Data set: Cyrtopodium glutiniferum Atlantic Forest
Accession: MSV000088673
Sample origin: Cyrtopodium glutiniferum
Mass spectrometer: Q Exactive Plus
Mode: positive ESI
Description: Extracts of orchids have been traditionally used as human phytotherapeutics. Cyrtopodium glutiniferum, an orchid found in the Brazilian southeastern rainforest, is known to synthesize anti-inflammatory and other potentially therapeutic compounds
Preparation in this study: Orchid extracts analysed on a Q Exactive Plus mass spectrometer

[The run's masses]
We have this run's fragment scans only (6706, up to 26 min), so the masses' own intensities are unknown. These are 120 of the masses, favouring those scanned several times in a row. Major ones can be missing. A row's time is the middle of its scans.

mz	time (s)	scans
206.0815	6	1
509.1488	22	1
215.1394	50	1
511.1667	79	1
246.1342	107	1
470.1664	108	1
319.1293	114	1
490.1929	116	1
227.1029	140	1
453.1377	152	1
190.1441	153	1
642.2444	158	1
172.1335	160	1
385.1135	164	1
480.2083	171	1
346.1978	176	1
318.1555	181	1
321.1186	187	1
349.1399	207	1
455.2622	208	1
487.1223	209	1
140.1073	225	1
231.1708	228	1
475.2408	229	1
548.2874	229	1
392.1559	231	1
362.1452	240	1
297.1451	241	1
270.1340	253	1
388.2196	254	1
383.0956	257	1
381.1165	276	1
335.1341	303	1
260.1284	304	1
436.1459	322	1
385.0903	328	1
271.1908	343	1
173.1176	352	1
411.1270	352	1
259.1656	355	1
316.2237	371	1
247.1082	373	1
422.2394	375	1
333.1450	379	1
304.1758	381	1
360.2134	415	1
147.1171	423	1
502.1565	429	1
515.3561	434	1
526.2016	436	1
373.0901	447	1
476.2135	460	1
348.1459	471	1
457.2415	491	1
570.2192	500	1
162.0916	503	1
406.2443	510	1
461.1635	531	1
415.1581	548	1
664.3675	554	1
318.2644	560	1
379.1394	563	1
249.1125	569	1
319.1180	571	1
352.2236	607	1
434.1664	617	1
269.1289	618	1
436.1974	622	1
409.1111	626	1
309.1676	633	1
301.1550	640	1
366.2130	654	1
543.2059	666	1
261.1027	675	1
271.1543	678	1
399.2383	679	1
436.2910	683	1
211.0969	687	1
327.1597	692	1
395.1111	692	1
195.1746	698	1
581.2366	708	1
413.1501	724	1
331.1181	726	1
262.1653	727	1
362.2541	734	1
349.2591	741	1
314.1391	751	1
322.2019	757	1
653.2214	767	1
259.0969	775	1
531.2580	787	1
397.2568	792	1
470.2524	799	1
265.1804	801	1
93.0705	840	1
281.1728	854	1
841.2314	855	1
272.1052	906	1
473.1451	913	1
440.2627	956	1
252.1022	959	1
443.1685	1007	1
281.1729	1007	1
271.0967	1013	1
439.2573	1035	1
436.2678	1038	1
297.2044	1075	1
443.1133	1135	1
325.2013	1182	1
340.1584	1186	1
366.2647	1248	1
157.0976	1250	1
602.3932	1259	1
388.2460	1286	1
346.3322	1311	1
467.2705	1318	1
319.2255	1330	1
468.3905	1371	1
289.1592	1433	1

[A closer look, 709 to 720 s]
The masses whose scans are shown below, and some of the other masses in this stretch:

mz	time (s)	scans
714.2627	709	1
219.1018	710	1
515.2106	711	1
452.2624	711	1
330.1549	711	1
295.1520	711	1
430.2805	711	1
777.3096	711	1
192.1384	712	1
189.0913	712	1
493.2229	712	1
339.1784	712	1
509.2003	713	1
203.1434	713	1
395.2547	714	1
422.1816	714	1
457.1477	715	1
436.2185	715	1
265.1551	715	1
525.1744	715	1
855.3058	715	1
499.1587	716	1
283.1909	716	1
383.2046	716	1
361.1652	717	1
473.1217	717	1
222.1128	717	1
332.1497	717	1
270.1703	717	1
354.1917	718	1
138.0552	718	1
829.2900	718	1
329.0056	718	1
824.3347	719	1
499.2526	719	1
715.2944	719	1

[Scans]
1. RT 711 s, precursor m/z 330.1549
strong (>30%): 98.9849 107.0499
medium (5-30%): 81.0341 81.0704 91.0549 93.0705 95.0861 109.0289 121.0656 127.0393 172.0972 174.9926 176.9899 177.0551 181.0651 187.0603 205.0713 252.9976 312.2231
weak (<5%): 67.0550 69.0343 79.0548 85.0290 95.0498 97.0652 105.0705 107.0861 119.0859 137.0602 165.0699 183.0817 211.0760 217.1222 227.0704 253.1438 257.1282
The ion is C15H24NO7+. This scan alone may not settle the call.

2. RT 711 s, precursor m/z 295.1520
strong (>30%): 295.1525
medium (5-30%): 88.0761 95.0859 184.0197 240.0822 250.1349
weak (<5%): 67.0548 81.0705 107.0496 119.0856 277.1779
The ion is C14H24NaO5+. This scan alone may not settle the call.

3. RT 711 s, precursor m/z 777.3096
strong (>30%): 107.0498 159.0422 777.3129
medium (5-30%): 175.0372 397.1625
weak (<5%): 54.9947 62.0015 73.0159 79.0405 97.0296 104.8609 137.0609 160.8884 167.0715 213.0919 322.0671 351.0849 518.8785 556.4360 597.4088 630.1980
Tentative composition C40H50NaO14+.
Ranked candidates for C40H50O14 [M+Na]+: 6% COc1cc(C(O)C(CO)Oc2ccc(CC(CO)C(CO)Cc3ccc(OC(CO)C(O)c4ccc(O)c(OC)c4)c(OC)c3)cc2OC)ccc1O; 5% COc1cc(CC(CO)C(CO)Cc2ccc(OC(CO)C(O)c3ccc(OC(CO)C(O)c4ccc(O)c(OC)c4)c(OC)c3)c(OC)c2)ccc1O (in silico); 4% COc1cc(CC(O)(CO)C(CO)Cc2ccc(O)c(OCOc3ccc(CC(CO)C(O)(CO)Cc4ccc(O)c(OC)c4)cc3OC)c2)ccc1O; 85% other
Peak formulas, by exact mass: 107.0498 C7H7O+; 137.0609 C8H9O2+; 159.0422 C8H8NaO2+; 175.0372 C8H8NaO3+; 351.0849 C18H16NaO6+; 777.3129 C40H50NaO14+ precursor

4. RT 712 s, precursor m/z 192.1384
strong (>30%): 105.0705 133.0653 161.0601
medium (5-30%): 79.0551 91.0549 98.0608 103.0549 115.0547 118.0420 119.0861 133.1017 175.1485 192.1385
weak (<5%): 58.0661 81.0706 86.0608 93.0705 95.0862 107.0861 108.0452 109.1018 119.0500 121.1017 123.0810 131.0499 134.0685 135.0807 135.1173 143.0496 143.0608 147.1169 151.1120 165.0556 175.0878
The ion is C12H18NO+.
Peak formulas, by exact mass: 58.0661 C3H8N+; 79.0551 C6H7+; 91.0549 C7H7+; 98.0608 C5H8NO+ loss of C7H10; 103.0549 C8H7+ loss of C4H11NO; 105.0705 C8H9+ loss of C4H9NO; 107.0861 C8H11+ loss of C4H7NO; 115.0547 C9H7+; 119.0861 C9H11+ loss of C3H7NO; 133.0653 C9H9O+ loss of C3H9N; 133.1017 C10H13+ loss of C2H5NO; 135.1173 C10H15+ loss of C2H3NO; 192.1385 C12H18NO+ precursor

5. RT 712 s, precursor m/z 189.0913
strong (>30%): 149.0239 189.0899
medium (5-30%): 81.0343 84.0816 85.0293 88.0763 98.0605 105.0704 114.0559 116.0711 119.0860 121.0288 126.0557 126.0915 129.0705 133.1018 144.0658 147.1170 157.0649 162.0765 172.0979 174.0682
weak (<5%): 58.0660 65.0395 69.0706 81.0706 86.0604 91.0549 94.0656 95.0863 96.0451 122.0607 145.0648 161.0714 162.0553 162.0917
Tentative composition C12H13O2+. Some main peaks are unassigned, so the spectrum may be mixed.

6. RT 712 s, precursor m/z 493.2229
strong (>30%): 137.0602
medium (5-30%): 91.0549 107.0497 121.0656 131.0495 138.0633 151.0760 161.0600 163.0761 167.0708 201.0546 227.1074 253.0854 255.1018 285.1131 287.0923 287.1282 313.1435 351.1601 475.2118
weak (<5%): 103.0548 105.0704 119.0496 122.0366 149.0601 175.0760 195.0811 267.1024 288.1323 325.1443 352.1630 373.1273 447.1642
Likely formula C29H32O7 ([M+H]+, ion C29H33O7+).
Peak formulas, by exact mass: 91.0549 C7H7+; 107.0497 C7H7O+; 121.0656 C8H9O+; 131.0495 C9H7O+; 137.0602 C8H9O2+; 149.0601 C9H9O2+; 151.0760 C9H11O2+; 161.0600 C10H9O2+; 163.0761 C10H11O2+; 167.0708 C9H11O3+; 175.0760 C11H11O2+; 195.0811 C14H11O+; 227.1074 C15H15O2+; 285.1131 C17H17O4+; 287.0923 C16H15O5+; 351.1601 C22H23O4+

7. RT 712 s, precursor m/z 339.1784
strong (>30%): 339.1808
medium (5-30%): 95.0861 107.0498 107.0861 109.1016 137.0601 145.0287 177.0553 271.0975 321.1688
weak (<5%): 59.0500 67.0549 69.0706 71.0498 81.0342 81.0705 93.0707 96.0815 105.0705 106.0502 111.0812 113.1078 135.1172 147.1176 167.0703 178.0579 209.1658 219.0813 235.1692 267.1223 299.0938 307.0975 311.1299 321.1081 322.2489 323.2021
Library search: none. No confident formula. Precursor loses H2O to 321.1688. By mass alone: 147.1176 C11H15+, 135.1172 C10H15+, 113.1078 C6H13N2+, 111.0812 C7H11O+, 109.1016 C8H13+, 107.0861 C8H11+, 107.0498 C7H7O+, 106.0502 C3H8NO3+, 105.0705 C8H9+, 96.0815 C6H10N+, 95.0861 C7H11+, 93.0707 C7H9+, 81.0705 C6H9+, 81.0342 C5H5O+, 71.0498 C4H7O+, 69.0706 C5H9+, 67.0549 C5H7+.

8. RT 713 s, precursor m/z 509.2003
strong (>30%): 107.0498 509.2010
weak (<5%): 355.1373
Likely formula C23H34O11 ([M+Na]+, ion C23H34NaO11+). Another ion of the same compound would help confirm this.
Peak formulas, by exact mass: 107.0498 C7H7O+; 355.1373 C15H24NaO8+; 509.2010 C23H34NaO11+ precursor

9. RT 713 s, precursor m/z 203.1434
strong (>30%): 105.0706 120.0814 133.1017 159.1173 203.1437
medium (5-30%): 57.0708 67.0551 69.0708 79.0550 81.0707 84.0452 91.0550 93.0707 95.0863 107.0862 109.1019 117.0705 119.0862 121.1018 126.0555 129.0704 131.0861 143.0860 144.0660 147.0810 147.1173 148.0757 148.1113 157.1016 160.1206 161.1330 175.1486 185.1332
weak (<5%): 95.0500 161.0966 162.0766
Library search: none. No confident formula. Precursor loses H2O to 185.1332, CO to 175.1486, C2H2O to 161.1330, C4H8 to 147.0810. By mass alone: 161.1330 C12H17+, 161.0966 C11H13O+, 159.1173 C12H15+, 157.1016 C12H13+, 147.1173 C11H15+, 143.0860 C11H11+, 133.1017 C10H13+, 131.0861 C10H11+, 129.0704 C10H9+, 121.1018 C9H13+, 119.0862 C9H11+, 117.0705 C9H9+, 109.1019 C8H13+, 107.0862 C8H11+, 105.0706 C8H9+, 95.0863 C7H11+, 95.0500 C6H7O+, 93.0707 C7H9+, 91.0550 C7H7+, 81.0707 C6H9+, 79.0550 C6H7+. Possible markers: 91.0550 (benzyl or tropylium).

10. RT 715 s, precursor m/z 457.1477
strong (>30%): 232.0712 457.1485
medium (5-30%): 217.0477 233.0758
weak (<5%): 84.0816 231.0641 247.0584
Likely formula C22H26O9 ([M+Na]+, ion C22H26NaO9+).
Peak formulas, by exact mass: 217.0477 C10H10NaO4+; 232.0712 C11H13NaO4+•; 457.1485 C22H26NaO9+ precursor

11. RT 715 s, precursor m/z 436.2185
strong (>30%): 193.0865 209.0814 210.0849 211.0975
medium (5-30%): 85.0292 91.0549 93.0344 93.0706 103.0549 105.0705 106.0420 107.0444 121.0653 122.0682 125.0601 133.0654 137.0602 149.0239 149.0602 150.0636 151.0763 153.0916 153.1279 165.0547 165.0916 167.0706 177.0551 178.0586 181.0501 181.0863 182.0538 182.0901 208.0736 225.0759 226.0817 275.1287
Likely formula C19H30O10 ([M+NH4]+, ion C19H34NO10+).
Peak formulas, by exact mass: 85.0292 C4H5O2+; 91.0549 C7H7+; 93.0344 C6H5O+; 93.0706 C7H9+; 103.0549 C8H7+; 105.0705 C8H9+; 106.0420 C7H6O+•; 121.0653 C8H9O+; 125.0601 C7H9O2+; 133.0654 C9H9O+; 137.0602 C8H9O2+; 149.0239 C8H5O3+; 149.0602 C9H9O2+; 151.0763 C9H11O2+; 153.0916 C9H13O2+; 153.1279 C10H17O+; 165.0547 C9H9O3+; 165.0916 C10H13O2+; 167.0706 C9H11O3+; 177.0551 C10H9O3+; 181.0501 C9H9O4+; 181.0863 C10H13O3+; 193.0865 C11H13O3+; 209.0814 C11H13O4+; 211.0975 C11H15O4+; 275.1287 C16H19O4+

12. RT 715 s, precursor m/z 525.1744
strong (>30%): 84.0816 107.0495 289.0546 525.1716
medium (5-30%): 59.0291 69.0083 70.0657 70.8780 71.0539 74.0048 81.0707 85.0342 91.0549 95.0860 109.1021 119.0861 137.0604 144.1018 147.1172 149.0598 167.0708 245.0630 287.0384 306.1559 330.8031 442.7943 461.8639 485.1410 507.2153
Elutes with scan 8, and together they fit one molecule, C23H34O11, as [M+Na]+ there and [M+K]+ here. From this scan alone: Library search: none. No confident formula. By mass alone: 147.1172 C11H15+, 137.0604 C8H9O2+, 119.0861 C9H11+, 109.1021 C8H13+, 107.0495 C7H7O+, 95.0860 C7H11+, 91.0549 C7H7+, 84.0816 C5H10N+, 81.0707 C6H9+, 70.0657 C4H8N+, 69.0083 C2HN2O+. Possible markers: 84.0816 (lysine or pipecolate immonium), 70.0657 (proline immonium).

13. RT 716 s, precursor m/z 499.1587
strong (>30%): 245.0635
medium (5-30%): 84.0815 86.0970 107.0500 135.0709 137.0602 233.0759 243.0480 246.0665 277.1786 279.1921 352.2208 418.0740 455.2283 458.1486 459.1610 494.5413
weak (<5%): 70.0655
The ion is C24H28NaO10+. Another ion of the same compound would help confirm this.

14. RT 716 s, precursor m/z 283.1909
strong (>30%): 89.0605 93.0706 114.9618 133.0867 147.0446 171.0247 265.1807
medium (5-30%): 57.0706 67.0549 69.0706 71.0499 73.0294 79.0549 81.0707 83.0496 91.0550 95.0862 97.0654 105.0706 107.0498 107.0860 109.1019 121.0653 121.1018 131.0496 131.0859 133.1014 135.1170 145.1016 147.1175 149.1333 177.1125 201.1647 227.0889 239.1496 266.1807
Likely formula C16H26O4 ([M+H]+, ion C16H27O4+).
Peak formulas, by exact mass: 57.0706 C4H9+; 67.0549 C5H7+; 69.0706 C5H9+; 71.0499 C4H7O+; 73.0294 C3H5O2+; 79.0549 C6H7+; 81.0707 C6H9+; 83.0496 C5H7O+; 91.0550 C7H7+; 93.0706 C7H9+; 95.0862 C7H11+; 97.0654 C6H9O+; 105.0706 C8H9+; 107.0498 C7H7O+; 107.0860 C8H11+; 109.1019 C8H13+; 121.0653 C8H9O+; 121.1018 C9H13+; 131.0496 C9H7O+; 131.0859 C10H11+; 133.1014 C10H13+; 135.1170 C10H15+; 145.1016 C11H13+; 147.0446 C9H7O2+; 147.1175 C11H15+; 149.1333 C11H17+; 201.1647 C15H21+; 265.1807 C16H25O3+ loss of H2O

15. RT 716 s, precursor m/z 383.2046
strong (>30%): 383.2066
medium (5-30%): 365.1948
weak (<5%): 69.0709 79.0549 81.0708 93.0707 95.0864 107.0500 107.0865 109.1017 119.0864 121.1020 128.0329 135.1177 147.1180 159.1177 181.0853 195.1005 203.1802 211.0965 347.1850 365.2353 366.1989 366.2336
Tentative composition C18H32NaO7+.
Peak formulas, by exact mass: 69.0709 C5H9+; 79.0549 C6H7+; 81.0708 C6H9+; 93.0707 C7H9+; 95.0864 C7H11+; 107.0500 C7H7O+; 107.0865 C8H11+; 109.1017 C8H13+; 119.0864 C9H11+; 121.1020 C9H13+; 135.1177 C10H15+; 147.1180 C11H15+; 159.1177 C12H15+; 181.0853 C8H14NaO3+; 195.1005 C9H16NaO3+; 203.1802 C15H23+; 365.1948 C18H30NaO6+ loss of H2O; 383.2066 C18H32NaO7+ precursor

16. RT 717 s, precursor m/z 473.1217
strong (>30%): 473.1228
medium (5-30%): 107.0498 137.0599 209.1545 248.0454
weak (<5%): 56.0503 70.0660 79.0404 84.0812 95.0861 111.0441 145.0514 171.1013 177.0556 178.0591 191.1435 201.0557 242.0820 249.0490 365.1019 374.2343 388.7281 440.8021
Comes out with scan 10, and the two masses fit one molecule, C22H26O9, as [M+Na]+ there and [M+K]+ here. From this scan alone: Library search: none. No confident formula. By mass alone: 145.0514 C7H5N4+, 107.0498 C7H7O+, 95.0861 C7H11+, 84.0812 C5H10N+. Possible markers: 84.0812 (lysine or pipecolate immonium).

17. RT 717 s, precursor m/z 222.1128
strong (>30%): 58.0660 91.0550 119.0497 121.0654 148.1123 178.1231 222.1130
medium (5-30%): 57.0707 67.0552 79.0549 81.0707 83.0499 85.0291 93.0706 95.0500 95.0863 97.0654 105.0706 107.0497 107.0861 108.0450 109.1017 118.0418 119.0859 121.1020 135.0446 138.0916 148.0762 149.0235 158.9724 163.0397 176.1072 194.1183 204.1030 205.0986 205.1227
Likely formula C12H15NO3 ([M+H]+, ion C12H16NO3+).
Peak formulas, by exact mass: 57.0707 C4H9+; 58.0660 C3H8N+; 67.0552 C5H7+; 79.0549 C6H7+; 81.0707 C6H9+; 83.0499 C5H7O+; 85.0291 C4H5O2+; 91.0550 C7H7+; 93.0706 C7H9+; 95.0500 C6H7O+; 95.0863 C7H11+; 97.0654 C6H9O+; 105.0706 C8H9+; 107.0497 C7H7O+; 107.0861 C8H11+; 108.0450 C6H6NO+; 109.1017 C8H13+; 118.0418 C8H6O+•; 119.0497 C8H7O+; 119.0859 C9H11+; 121.0654 C8H9O+; 121.1020 C9H13+; 135.0446 C8H7O2+ loss of C4H9NO; 138.0916 C8H12NO+ loss of C4H4O2; 148.0762 C9H10NO+ loss of C3H6O2; 148.1123 C10H14N+ loss of C2H2O3; 149.0235 C8H5O3+ loss of C4H11N; 163.0397 C9H7O3+ loss of C3H9N; 176.1072 C11H14NO+ loss of CH2O2; 178.1231 C11H16NO+ loss of CO2; 194.1183 C11H16NO2+ loss of CO; 204.1030 C12H14NO2+ loss of H2O; 222.1130 C12H16NO3+ precursor

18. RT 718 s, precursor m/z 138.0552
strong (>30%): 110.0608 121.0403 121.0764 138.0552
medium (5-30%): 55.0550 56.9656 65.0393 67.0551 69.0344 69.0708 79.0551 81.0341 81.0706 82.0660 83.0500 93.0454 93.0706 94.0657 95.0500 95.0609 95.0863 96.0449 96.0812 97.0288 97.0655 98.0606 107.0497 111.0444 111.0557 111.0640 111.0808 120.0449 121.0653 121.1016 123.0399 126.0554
Tentative composition C7H8NO2+.

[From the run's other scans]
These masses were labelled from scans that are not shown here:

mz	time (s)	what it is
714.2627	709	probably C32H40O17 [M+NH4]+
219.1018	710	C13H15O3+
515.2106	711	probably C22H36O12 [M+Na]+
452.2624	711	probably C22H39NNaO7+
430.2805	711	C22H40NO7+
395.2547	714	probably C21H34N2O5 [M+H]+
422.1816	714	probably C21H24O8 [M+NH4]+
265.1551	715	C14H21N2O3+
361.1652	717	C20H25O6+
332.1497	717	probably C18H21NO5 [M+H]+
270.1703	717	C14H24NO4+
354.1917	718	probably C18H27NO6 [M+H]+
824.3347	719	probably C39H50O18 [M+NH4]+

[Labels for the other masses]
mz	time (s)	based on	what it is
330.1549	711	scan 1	probably C15H24NO7+
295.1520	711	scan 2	probably C14H24NaO5+
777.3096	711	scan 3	tentatively C40H50NaO14+
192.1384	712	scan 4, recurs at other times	C12H18NO+ (perhaps background, or a peak's tail)
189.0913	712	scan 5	tentatively C12H13O2+ (the spectrum may be mixed)
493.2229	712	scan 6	probably C29H32O7 [M+H]+
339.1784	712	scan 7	unknown
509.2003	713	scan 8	probably C23H34O11 [M+Na]+
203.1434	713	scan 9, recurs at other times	unknown (perhaps background, or a peak's tail)
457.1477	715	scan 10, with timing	probably C22H26O9 [M+Na]+, though it may just be [M+K]+ of the molecule that gives 436.2185 (C19H30O10)
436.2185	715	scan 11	probably C19H30O10 [M+NH4]+
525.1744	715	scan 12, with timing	probably [M+K]+ of the molecule that gives 509.2003 (C23H34O11)
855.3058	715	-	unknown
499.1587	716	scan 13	probably C24H28NaO10+
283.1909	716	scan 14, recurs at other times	probably C16H26O4 [M+H]+ (perhaps background, or a peak's tail)
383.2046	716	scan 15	tentatively C18H32NaO7+
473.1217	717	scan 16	unknown
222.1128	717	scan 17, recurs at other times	probably C12H15NO3 [M+H]+ (perhaps background, or a peak's tail)
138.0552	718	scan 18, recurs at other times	tentatively C7H8NO2+ (perhaps background, or a peak's tail)
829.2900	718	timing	probably [M+Na]+ of the molecule that gives 824.3347 (C39H50O18)
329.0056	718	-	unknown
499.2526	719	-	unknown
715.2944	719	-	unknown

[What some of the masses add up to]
- At 713 s, 2 masses probably come from one molecule, C23H34O11: 509.2003 [M+Na]+ and 525.1744 [M+K]+.
- At 719 s, 2 masses probably come from one molecule, C39H50O18: 824.3347 [M+NH4]+ and 829.2900 [M+Na]+.